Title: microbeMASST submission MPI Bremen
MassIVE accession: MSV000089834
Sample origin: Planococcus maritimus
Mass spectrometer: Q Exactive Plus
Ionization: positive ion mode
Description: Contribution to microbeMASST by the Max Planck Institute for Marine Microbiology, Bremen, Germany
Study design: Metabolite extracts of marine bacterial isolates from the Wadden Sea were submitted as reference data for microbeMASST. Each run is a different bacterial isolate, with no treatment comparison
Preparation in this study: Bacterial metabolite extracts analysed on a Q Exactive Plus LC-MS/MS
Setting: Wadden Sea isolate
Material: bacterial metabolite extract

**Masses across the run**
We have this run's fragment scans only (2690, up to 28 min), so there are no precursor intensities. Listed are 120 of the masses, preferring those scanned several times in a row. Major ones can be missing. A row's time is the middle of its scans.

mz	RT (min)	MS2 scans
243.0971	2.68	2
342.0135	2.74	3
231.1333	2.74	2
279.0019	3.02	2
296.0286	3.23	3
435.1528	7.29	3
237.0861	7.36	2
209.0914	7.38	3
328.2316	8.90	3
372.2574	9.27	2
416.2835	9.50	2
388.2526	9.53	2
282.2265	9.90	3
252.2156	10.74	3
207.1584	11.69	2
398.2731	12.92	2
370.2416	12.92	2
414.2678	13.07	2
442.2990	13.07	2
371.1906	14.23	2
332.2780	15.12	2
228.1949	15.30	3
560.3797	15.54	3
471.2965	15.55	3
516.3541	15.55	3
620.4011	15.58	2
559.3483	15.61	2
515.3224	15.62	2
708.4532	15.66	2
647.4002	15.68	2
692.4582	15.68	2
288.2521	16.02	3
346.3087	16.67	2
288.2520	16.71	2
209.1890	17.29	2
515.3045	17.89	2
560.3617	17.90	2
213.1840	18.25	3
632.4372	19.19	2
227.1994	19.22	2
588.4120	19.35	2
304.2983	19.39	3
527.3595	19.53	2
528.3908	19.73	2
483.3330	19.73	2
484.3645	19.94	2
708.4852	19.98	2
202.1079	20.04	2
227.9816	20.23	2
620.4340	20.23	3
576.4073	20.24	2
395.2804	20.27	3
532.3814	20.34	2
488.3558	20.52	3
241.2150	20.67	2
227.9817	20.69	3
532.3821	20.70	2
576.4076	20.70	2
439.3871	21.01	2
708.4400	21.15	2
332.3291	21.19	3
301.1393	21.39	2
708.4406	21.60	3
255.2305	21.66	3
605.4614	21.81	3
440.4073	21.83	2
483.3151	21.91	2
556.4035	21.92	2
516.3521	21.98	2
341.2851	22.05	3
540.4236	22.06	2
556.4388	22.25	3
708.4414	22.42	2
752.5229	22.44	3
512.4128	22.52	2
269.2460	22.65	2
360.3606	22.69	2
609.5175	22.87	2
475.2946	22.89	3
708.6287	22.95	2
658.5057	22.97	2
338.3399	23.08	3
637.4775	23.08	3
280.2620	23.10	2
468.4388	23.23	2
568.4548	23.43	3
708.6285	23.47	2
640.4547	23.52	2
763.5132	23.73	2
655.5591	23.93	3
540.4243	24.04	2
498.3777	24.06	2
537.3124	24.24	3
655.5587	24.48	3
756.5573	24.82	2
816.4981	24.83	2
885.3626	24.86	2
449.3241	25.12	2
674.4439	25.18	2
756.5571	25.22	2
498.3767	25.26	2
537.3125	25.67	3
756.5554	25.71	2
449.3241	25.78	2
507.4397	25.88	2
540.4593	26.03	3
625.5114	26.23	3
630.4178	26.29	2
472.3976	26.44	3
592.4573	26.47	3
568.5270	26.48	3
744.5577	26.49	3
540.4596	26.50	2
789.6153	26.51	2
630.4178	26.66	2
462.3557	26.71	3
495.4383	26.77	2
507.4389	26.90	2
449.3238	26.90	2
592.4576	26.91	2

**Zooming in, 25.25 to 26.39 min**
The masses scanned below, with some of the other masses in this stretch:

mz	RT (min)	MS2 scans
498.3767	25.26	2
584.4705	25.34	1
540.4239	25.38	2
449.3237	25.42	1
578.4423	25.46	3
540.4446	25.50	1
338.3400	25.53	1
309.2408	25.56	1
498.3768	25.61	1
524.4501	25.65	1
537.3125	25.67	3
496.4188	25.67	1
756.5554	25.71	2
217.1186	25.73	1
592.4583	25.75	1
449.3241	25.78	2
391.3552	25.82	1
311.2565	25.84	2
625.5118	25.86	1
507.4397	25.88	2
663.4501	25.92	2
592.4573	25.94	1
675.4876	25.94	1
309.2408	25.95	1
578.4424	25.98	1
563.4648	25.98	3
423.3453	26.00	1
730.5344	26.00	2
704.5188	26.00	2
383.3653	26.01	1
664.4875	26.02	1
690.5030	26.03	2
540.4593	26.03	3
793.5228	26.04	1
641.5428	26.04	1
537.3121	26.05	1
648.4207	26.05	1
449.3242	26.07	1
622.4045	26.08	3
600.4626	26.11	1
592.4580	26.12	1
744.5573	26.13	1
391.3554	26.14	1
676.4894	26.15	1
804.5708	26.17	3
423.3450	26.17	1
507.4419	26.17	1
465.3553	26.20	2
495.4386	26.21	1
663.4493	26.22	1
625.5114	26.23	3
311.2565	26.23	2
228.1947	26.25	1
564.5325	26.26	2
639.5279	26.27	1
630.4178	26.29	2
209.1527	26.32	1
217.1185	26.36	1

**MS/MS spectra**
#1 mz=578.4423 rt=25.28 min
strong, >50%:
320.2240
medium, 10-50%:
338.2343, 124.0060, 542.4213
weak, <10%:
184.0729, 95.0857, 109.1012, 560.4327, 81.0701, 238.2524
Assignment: C31H64NO6S+; most likely C31H63NO6S as [M+H]+. No structure assigned. Likely class: Fatty Acyls.
Candidates for C31H63NO6S [M+H]+, with the chance of each:
CCCCCCCCCCCCCC(O)C(=O)NC(CS(=O)(=O)O)C(O)CCCCCCCCCCCCC: 0.12
CC(C)CCCCCCCCCCC(O)C(=O)NC(CS(=O)(=O)O)C(O)CCCCCCCCCCC(C)C (in silico): 0.08
something else: 0.80

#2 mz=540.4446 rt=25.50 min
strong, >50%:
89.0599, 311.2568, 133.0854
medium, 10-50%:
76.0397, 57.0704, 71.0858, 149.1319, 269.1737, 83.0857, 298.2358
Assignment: Tentative composition C28H62NO8+.

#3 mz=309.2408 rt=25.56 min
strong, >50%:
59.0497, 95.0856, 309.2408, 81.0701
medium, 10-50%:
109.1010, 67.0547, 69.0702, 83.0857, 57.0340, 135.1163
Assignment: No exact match. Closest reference: MG 18:1 ([M+H-H2O]+ 339.2894), shifted by -30.0470 (-C2H6). Ion formula C19H33O3+. The formula is firmer than the structure.

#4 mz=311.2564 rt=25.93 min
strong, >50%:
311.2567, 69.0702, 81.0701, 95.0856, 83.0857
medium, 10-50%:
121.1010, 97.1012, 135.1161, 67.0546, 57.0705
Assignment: Composition C19H35O3+; not identified further. Likely class: Glycerolipids. Possibly formed in the source.

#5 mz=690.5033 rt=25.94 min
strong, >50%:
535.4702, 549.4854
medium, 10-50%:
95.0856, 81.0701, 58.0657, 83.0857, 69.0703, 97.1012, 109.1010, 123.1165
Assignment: Composition C37H73NO8P+; not identified further. Likely class: Glycerophospholipids.

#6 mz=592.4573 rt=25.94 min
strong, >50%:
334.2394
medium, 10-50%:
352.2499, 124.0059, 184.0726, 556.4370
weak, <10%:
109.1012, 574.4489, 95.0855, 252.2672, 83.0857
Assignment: C32H66NO6S+; most likely C32H65NO6S as [M+H]+. No structure assigned. Likely class: Fatty Acyls.
Candidates for C32H65NO6S [M+H]+, with the chance of each:
CC(C)CCCCCCCCCCCC(O)C(CS(=O)(=O)O)NC(=O)C(O)CCCCCCCCCCC(C)C: 0.23
CCCCCCCCCCCCCCC(O)C(CS(=O)(=O)O)NC(=O)C(O)CCCCCCCCCCCCC: 0.03
something else: 0.74

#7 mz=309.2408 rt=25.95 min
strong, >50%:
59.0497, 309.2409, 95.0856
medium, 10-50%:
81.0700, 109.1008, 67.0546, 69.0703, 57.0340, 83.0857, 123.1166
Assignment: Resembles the [M+H-H2O]+ spectrum of MG 18:1 (m/z 339.2894); the precursor differs by -C2H6. Ion formula C19H33O3+. The formula is firmer than the structure.

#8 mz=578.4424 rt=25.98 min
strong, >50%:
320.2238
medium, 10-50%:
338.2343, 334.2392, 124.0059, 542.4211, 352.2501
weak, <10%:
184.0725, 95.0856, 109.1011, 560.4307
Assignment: C31H64NO6S+; most likely C31H63NO6S as [M+H]+. No structure assigned. Likely class: Fatty Acyls.
Candidates for C31H63NO6S [M+H]+, with the chance of each:
CCCCCCCCCCCCCC(O)C(=O)NC(CS(=O)(=O)O)C(O)CCCCCCCCCCCCC: 0.12
CC(C)CCCCCCCCCCC(O)C(=O)NC(CS(=O)(=O)O)C(O)CCCCCCCCCCC(C)C (in silico): 0.08
something else: 0.80

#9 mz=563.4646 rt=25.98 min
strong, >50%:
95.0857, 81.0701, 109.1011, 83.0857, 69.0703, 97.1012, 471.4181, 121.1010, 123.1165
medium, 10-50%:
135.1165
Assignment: Tentative composition C35H63O5+.

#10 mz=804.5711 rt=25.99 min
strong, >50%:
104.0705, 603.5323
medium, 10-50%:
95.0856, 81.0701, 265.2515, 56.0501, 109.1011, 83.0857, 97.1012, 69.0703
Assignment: C43H83NO10P+; most likely C43H82NO10P as [M+H]+. No structure assigned. Likely class: Glycerophospholipids.

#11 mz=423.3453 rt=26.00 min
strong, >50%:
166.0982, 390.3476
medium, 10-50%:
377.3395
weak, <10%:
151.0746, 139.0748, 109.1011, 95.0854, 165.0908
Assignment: Tentative composition C26H47O4+.

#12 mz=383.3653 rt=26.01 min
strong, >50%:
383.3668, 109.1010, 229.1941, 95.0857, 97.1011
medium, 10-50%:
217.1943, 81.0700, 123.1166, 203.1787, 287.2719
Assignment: Composition C28H47+; not identified further.

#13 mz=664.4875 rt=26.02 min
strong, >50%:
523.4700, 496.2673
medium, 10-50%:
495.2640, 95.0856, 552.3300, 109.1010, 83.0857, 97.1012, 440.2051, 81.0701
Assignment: Level 3: PE 30:0 | C35H70NO8P | [M+H]+.

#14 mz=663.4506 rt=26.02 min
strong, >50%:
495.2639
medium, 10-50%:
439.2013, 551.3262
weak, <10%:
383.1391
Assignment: [M+H]+ of Tris(2,4-di-tert-butylphenyl)phosphate (C42H63O4P); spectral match. CC(C)(C)c1ccc(OP(=O)(Oc2ccc(C(C)(C)C)cc2C(C)(C)C)Oc2ccc(C(C)(C)C)cc2C(C)(C)C)c(C(C)(C)C)c1. Belongs to Organic acids and derivatives > Organic phosphoric acids and derivatives.

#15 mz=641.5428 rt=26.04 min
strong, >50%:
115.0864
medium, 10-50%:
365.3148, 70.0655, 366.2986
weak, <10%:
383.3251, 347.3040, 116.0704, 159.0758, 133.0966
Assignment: C37H73N2O6+; most likely C37H72N2O6 as [M+H]+. No structure assigned. Likely class: Carboxylic acids and derivatives.
Candidates for C37H72N2O6 [M+H]+, with the chance of each:
CC(C)CCCCCCCCCCCC(CC(=O)NC(CCCN)C(=O)O)OC(=O)CC(O)CCCCCCCCCC(C)C (in silico): 0.12
CC(C)CCCCCCCCCCCC(O)CC(=O)NC(CCCN)C(=O)OC(CCCCCCCCCC(C)C)CC(=O)O (in silico): 0.04
something else: 0.84

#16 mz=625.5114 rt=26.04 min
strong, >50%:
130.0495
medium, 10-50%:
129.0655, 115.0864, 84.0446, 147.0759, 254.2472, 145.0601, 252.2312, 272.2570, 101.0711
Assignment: C36H69N2O6+; most likely C36H68N2O6 as [M+H]+. No structure assigned. Likely class: Carboxylic acids and derivatives.
Candidates for C36H68N2O6 [M+H]+, with the chance of each:
CC(C)CCCCCCCCCCCC(=O)OC(CCCCCCCCCCC(C)C)CC(=O)NC(CCC(N)=O)C(=O)O (in silico): 0.11
CCCCCCCCCCCCCC(CC(=O)NC(CCC(N)=O)C(=O)O)OC(=O)CCCCCCCCCCCC(C)C (in silico): 0.04
something else: 0.85

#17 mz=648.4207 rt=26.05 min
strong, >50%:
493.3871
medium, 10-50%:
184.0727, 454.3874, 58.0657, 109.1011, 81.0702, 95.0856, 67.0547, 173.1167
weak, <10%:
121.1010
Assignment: C33H63NO9P+; most likely C33H62NO9P as [M+H]+. No structure assigned. Likely class: Glycerophospholipids.
Candidates for C33H62NO9P [M+H]+, with the chance of each:
CCCCCCCCC=CCCCCCCCC(=O)OCC(COP(=O)(O)OCCNC)OC(=O)CCCCCCCC=O (in silico): 0.15
something else: 0.85

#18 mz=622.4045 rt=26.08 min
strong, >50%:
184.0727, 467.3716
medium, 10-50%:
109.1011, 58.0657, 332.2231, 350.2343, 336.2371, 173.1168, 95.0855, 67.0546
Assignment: Composition C31H61NO9P+; not identified further. Likely class: Glycerophospholipids.

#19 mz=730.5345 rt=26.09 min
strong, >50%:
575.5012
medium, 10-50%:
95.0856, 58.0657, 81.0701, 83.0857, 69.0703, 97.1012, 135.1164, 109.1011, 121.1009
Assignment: C40H77NO8P+; most likely C40H76NO8P as [M+H]+. No structure assigned. Likely class: Glycerophospholipids.
Candidates for C40H76NO8P [M+H]+, with the chance of each:
PE-NMe(18:1(11Z)/16:1(9Z)), CCCCCCC=CCCCCCCCCCC(=O)OCC(COP(=O)(O)OCCNC)OC(=O)CCCCCCCC=CCCCCCC: 0.17
PE-NMe(16:1(9Z)/18:1(9Z)), CCCCCCC=CCCCCCCCC(=O)OCC(COP(=O)(O)OCCNC)OC(=O)CCCCCCCC=CCCCCCCCC: 0.15
something else: 0.68

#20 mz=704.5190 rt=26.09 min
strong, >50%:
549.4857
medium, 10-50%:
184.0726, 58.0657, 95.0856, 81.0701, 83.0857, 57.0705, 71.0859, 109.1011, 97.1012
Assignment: C38H75NO8P+; most likely C38H74NO8P as [M+H]+. No structure assigned. Likely class: Glycerophospholipids.
Candidates for C38H74NO8P [M+H]+, with the chance of each:
CCCCCCC=CCCCCCCCC(=O)OC(COC(=O)CCCCCCCCCCCCCCC)COP(=O)(O)OCCNC: 0.45
CCCCC=CCCCCCCCC(=O)OC(COC(=O)CCCCCCCCCCCCCCCCC)COP(=O)(O)OCCNC: 0.03
something else: 0.52

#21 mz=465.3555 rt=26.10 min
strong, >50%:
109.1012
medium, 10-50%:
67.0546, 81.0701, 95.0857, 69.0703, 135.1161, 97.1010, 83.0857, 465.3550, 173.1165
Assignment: Tentative composition C28H49O5+. Possibly formed in the source.

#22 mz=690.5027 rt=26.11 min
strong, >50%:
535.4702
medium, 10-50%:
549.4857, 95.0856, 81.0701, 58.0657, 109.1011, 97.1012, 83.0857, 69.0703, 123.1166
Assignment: Composition C37H73NO8P+; not identified further. Likely class: Glycerophospholipids.

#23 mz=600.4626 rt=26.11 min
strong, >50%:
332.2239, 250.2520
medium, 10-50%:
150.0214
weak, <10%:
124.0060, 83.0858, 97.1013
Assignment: Composition C34H66NO5S+; not identified further. Likely class: Fatty Acyls.
Candidates, with the chance of each:
Flavocristamide A, CC(C)CCCCCCCCCC=CC(O)C(CS(=O)(=O)O)NC(=O)CC(O)CCCCCCCCCCCC(C)C as [M+H-H2O]+: 0.19
CCCCCCCC=CCCCCCCCC(=O)NC(CS(=O)(=O)O)C(O)C=CCCCCCCCCCCCC as [M+H]+: 0.05
something else: 0.76

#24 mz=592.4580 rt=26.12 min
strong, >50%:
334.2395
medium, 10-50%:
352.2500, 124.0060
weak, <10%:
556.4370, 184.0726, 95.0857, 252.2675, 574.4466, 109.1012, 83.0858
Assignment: C32H66NO6S+; most likely C32H65NO6S as [M+H]+. No structure assigned. Likely class: Fatty Acyls.
Candidates for C32H65NO6S [M+H]+, with the chance of each:
CC(C)CCCCCCCCCCCC(O)C(CS(=O)(=O)O)NC(=O)C(O)CCCCCCCCCCC(C)C: 0.23
CCCCCCCCCCCCCCC(O)C(CS(=O)(=O)O)NC(=O)C(O)CCCCCCCCCCCCC: 0.03
something else: 0.74

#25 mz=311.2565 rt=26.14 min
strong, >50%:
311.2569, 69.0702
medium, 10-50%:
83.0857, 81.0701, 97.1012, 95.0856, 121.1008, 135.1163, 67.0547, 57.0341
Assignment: Composition C19H35O3+; not identified further. Likely class: Glycerolipids. Possibly formed in the source.

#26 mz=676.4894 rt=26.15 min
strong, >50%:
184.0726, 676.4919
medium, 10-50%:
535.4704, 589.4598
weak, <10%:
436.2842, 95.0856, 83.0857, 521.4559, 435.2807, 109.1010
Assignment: Composition C36H71NO8P+; not identified further. Likely class: Glycerophospholipids.

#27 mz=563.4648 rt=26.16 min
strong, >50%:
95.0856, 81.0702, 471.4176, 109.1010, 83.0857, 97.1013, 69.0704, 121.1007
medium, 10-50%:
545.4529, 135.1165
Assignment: Tentative composition C35H63O5+.

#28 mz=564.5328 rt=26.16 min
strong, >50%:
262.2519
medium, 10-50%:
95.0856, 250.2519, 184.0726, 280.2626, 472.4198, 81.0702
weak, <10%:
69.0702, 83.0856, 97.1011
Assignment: C36H70NO3+; most likely C36H69NO3 as [M+H]+. No structure assigned.

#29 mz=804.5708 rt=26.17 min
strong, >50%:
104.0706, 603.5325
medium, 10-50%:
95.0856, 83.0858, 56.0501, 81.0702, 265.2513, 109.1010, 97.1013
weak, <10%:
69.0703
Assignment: C43H83NO10P+; most likely C43H82NO10P as [M+H]+. No structure assigned. Likely class: Glycerophospholipids.

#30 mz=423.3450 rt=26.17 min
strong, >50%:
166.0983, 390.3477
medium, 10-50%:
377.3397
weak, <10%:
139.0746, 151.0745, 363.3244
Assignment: Tentative composition C26H47O4+.

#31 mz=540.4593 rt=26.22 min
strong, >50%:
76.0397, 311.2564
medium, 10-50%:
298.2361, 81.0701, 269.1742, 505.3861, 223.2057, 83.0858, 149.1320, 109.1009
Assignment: Composition C32H62NO5+; not identified further. Likely class: Carboxylic acids and derivatives.

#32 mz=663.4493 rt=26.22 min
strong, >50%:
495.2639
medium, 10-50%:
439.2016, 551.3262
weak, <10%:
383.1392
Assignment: Level 2: Tris(2,4-di-tert-butylphenyl)phosphate | C42H63O4P | [M+H]+ | CC(C)(C)c1ccc(OP(=O)(Oc2ccc(C(C)(C)C)cc2C(C)(C)C)Oc2ccc(C(C)(C)C)cc2C(C)(C)C)c(C(C)(C)C)c1. (Organic acids and derivatives > Organic phosphoric acids and derivatives)

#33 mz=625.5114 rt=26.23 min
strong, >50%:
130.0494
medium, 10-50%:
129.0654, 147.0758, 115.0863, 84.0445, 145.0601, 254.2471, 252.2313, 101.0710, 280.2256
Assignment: C36H69N2O6+; most likely C36H68N2O6 as [M+H]+. No structure assigned. Likely class: Carboxylic acids and derivatives.
Candidates for C36H68N2O6 [M+H]+, with the chance of each:
CC(C)CCCCCCCCCCCC(=O)OC(CCCCCCCCCCC(C)C)CC(=O)NC(CCC(N)=O)C(=O)O (in silico): 0.11
CCCCCCCCCCCCCC(CC(=O)NC(CCC(N)=O)C(=O)O)OC(=O)CCCCCCCCCCCC(C)C (in silico): 0.04
something else: 0.85

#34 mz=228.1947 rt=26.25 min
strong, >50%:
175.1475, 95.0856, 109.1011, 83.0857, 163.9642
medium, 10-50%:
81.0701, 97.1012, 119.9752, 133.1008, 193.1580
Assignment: Composition C13H26NO2+; not identified further. Likely class: Fatty Acyls.

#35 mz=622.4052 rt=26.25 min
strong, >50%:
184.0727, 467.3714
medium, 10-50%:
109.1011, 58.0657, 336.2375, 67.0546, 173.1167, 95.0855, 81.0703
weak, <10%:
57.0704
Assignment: Composition C31H61NO9P+; not identified further. Likely class: Glycerophospholipids.

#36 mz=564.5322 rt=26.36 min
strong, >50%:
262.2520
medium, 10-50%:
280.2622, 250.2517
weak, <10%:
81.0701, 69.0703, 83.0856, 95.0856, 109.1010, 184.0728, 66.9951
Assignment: C36H70NO3+; most likely C36H69NO3 as [M+H]+. No structure assigned.

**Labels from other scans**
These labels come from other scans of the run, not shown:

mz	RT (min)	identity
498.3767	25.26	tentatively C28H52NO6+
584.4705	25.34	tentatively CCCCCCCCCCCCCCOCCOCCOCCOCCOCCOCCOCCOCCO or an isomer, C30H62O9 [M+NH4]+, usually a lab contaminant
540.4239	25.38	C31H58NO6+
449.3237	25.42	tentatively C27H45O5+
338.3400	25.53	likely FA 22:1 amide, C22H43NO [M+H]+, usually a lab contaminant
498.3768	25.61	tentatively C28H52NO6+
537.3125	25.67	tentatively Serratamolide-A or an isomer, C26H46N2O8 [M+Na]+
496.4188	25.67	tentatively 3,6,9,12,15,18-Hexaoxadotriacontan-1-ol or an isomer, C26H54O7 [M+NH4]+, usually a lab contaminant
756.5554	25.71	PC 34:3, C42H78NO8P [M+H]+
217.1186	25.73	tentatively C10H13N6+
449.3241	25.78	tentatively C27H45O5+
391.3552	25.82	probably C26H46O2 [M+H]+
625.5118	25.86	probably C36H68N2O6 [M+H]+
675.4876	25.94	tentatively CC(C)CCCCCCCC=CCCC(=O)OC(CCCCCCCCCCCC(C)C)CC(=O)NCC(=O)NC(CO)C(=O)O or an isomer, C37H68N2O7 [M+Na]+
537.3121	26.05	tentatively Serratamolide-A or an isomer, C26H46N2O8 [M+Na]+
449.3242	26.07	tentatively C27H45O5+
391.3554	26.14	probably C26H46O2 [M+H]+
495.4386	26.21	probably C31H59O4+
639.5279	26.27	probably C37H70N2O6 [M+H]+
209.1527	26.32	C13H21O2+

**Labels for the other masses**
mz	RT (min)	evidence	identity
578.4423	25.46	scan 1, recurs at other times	probably C31H63NO6S [M+H]+ (perhaps background, or a peak's tail)
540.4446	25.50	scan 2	tentatively C28H62NO8+
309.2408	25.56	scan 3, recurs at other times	C19H33O3+ (perhaps background, or a peak's tail)
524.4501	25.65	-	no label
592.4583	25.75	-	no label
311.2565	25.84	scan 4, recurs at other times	C19H35O3+ (perhaps background, or a peak's tail)
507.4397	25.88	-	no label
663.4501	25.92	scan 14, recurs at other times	putatively Tris(2,4-di-tert-butylphenyl)phosphate, C42H63O4P [M+H]+, usually a lab contaminant (perhaps background, or a peak's tail)
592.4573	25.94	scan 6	probably C32H65NO6S [M+H]+
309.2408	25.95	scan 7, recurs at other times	C19H33O3+ (perhaps background, or a peak's tail)
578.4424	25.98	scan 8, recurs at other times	probably C31H63NO6S [M+H]+ (perhaps background, or a peak's tail)
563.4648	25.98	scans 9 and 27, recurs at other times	tentatively C35H63O5+ (perhaps background, or a peak's tail)
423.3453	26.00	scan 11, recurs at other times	tentatively C26H47O4+ (perhaps background, or a peak's tail)
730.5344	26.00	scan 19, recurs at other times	probably C40H76NO8P [M+H]+ (perhaps background, or a peak's tail)
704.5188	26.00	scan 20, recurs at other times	probably C38H74NO8P [M+H]+ (perhaps background, or a peak's tail)
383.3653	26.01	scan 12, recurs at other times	C28H47+ (perhaps background, or a peak's tail)
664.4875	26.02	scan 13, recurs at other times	PE 30:0, C35H70NO8P [M+H]+ (perhaps background, or a peak's tail)
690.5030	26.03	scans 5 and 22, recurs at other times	C37H73NO8P+ (perhaps background, or a peak's tail)
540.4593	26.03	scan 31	C32H62NO5+
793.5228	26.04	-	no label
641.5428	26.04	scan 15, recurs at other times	probably C37H72N2O6 [M+H]+ (perhaps background, or a peak's tail)
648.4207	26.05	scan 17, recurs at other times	probably C33H62NO9P [M+H]+ (perhaps background, or a peak's tail)
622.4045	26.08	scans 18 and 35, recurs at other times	C31H61NO9P+ (perhaps background, or a peak's tail)
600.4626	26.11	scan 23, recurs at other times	C34H66NO5S+ (perhaps background, or a peak's tail)
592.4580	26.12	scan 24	probably C32H65NO6S [M+H]+
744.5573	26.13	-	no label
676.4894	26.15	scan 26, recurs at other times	C36H71NO8P+ (perhaps background, or a peak's tail)
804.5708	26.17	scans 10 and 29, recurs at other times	probably C43H82NO10P [M+H]+ (perhaps background, or a peak's tail)
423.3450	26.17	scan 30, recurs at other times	tentatively C26H47O4+ (perhaps background, or a peak's tail)
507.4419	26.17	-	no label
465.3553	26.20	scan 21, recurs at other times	tentatively C28H49O5+ (perhaps background, or a peak's tail)
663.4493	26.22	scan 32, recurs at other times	putatively Tris(2,4-di-tert-butylphenyl)phosphate, C42H63O4P [M+H]+, usually a lab contaminant (perhaps background, or a peak's tail)
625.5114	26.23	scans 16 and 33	probably C36H68N2O6 [M+H]+
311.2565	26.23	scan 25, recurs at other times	C19H35O3+ (perhaps background, or a peak's tail)
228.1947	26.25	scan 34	C13H26NO2+
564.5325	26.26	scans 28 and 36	probably C36H69NO3 [M+H]+
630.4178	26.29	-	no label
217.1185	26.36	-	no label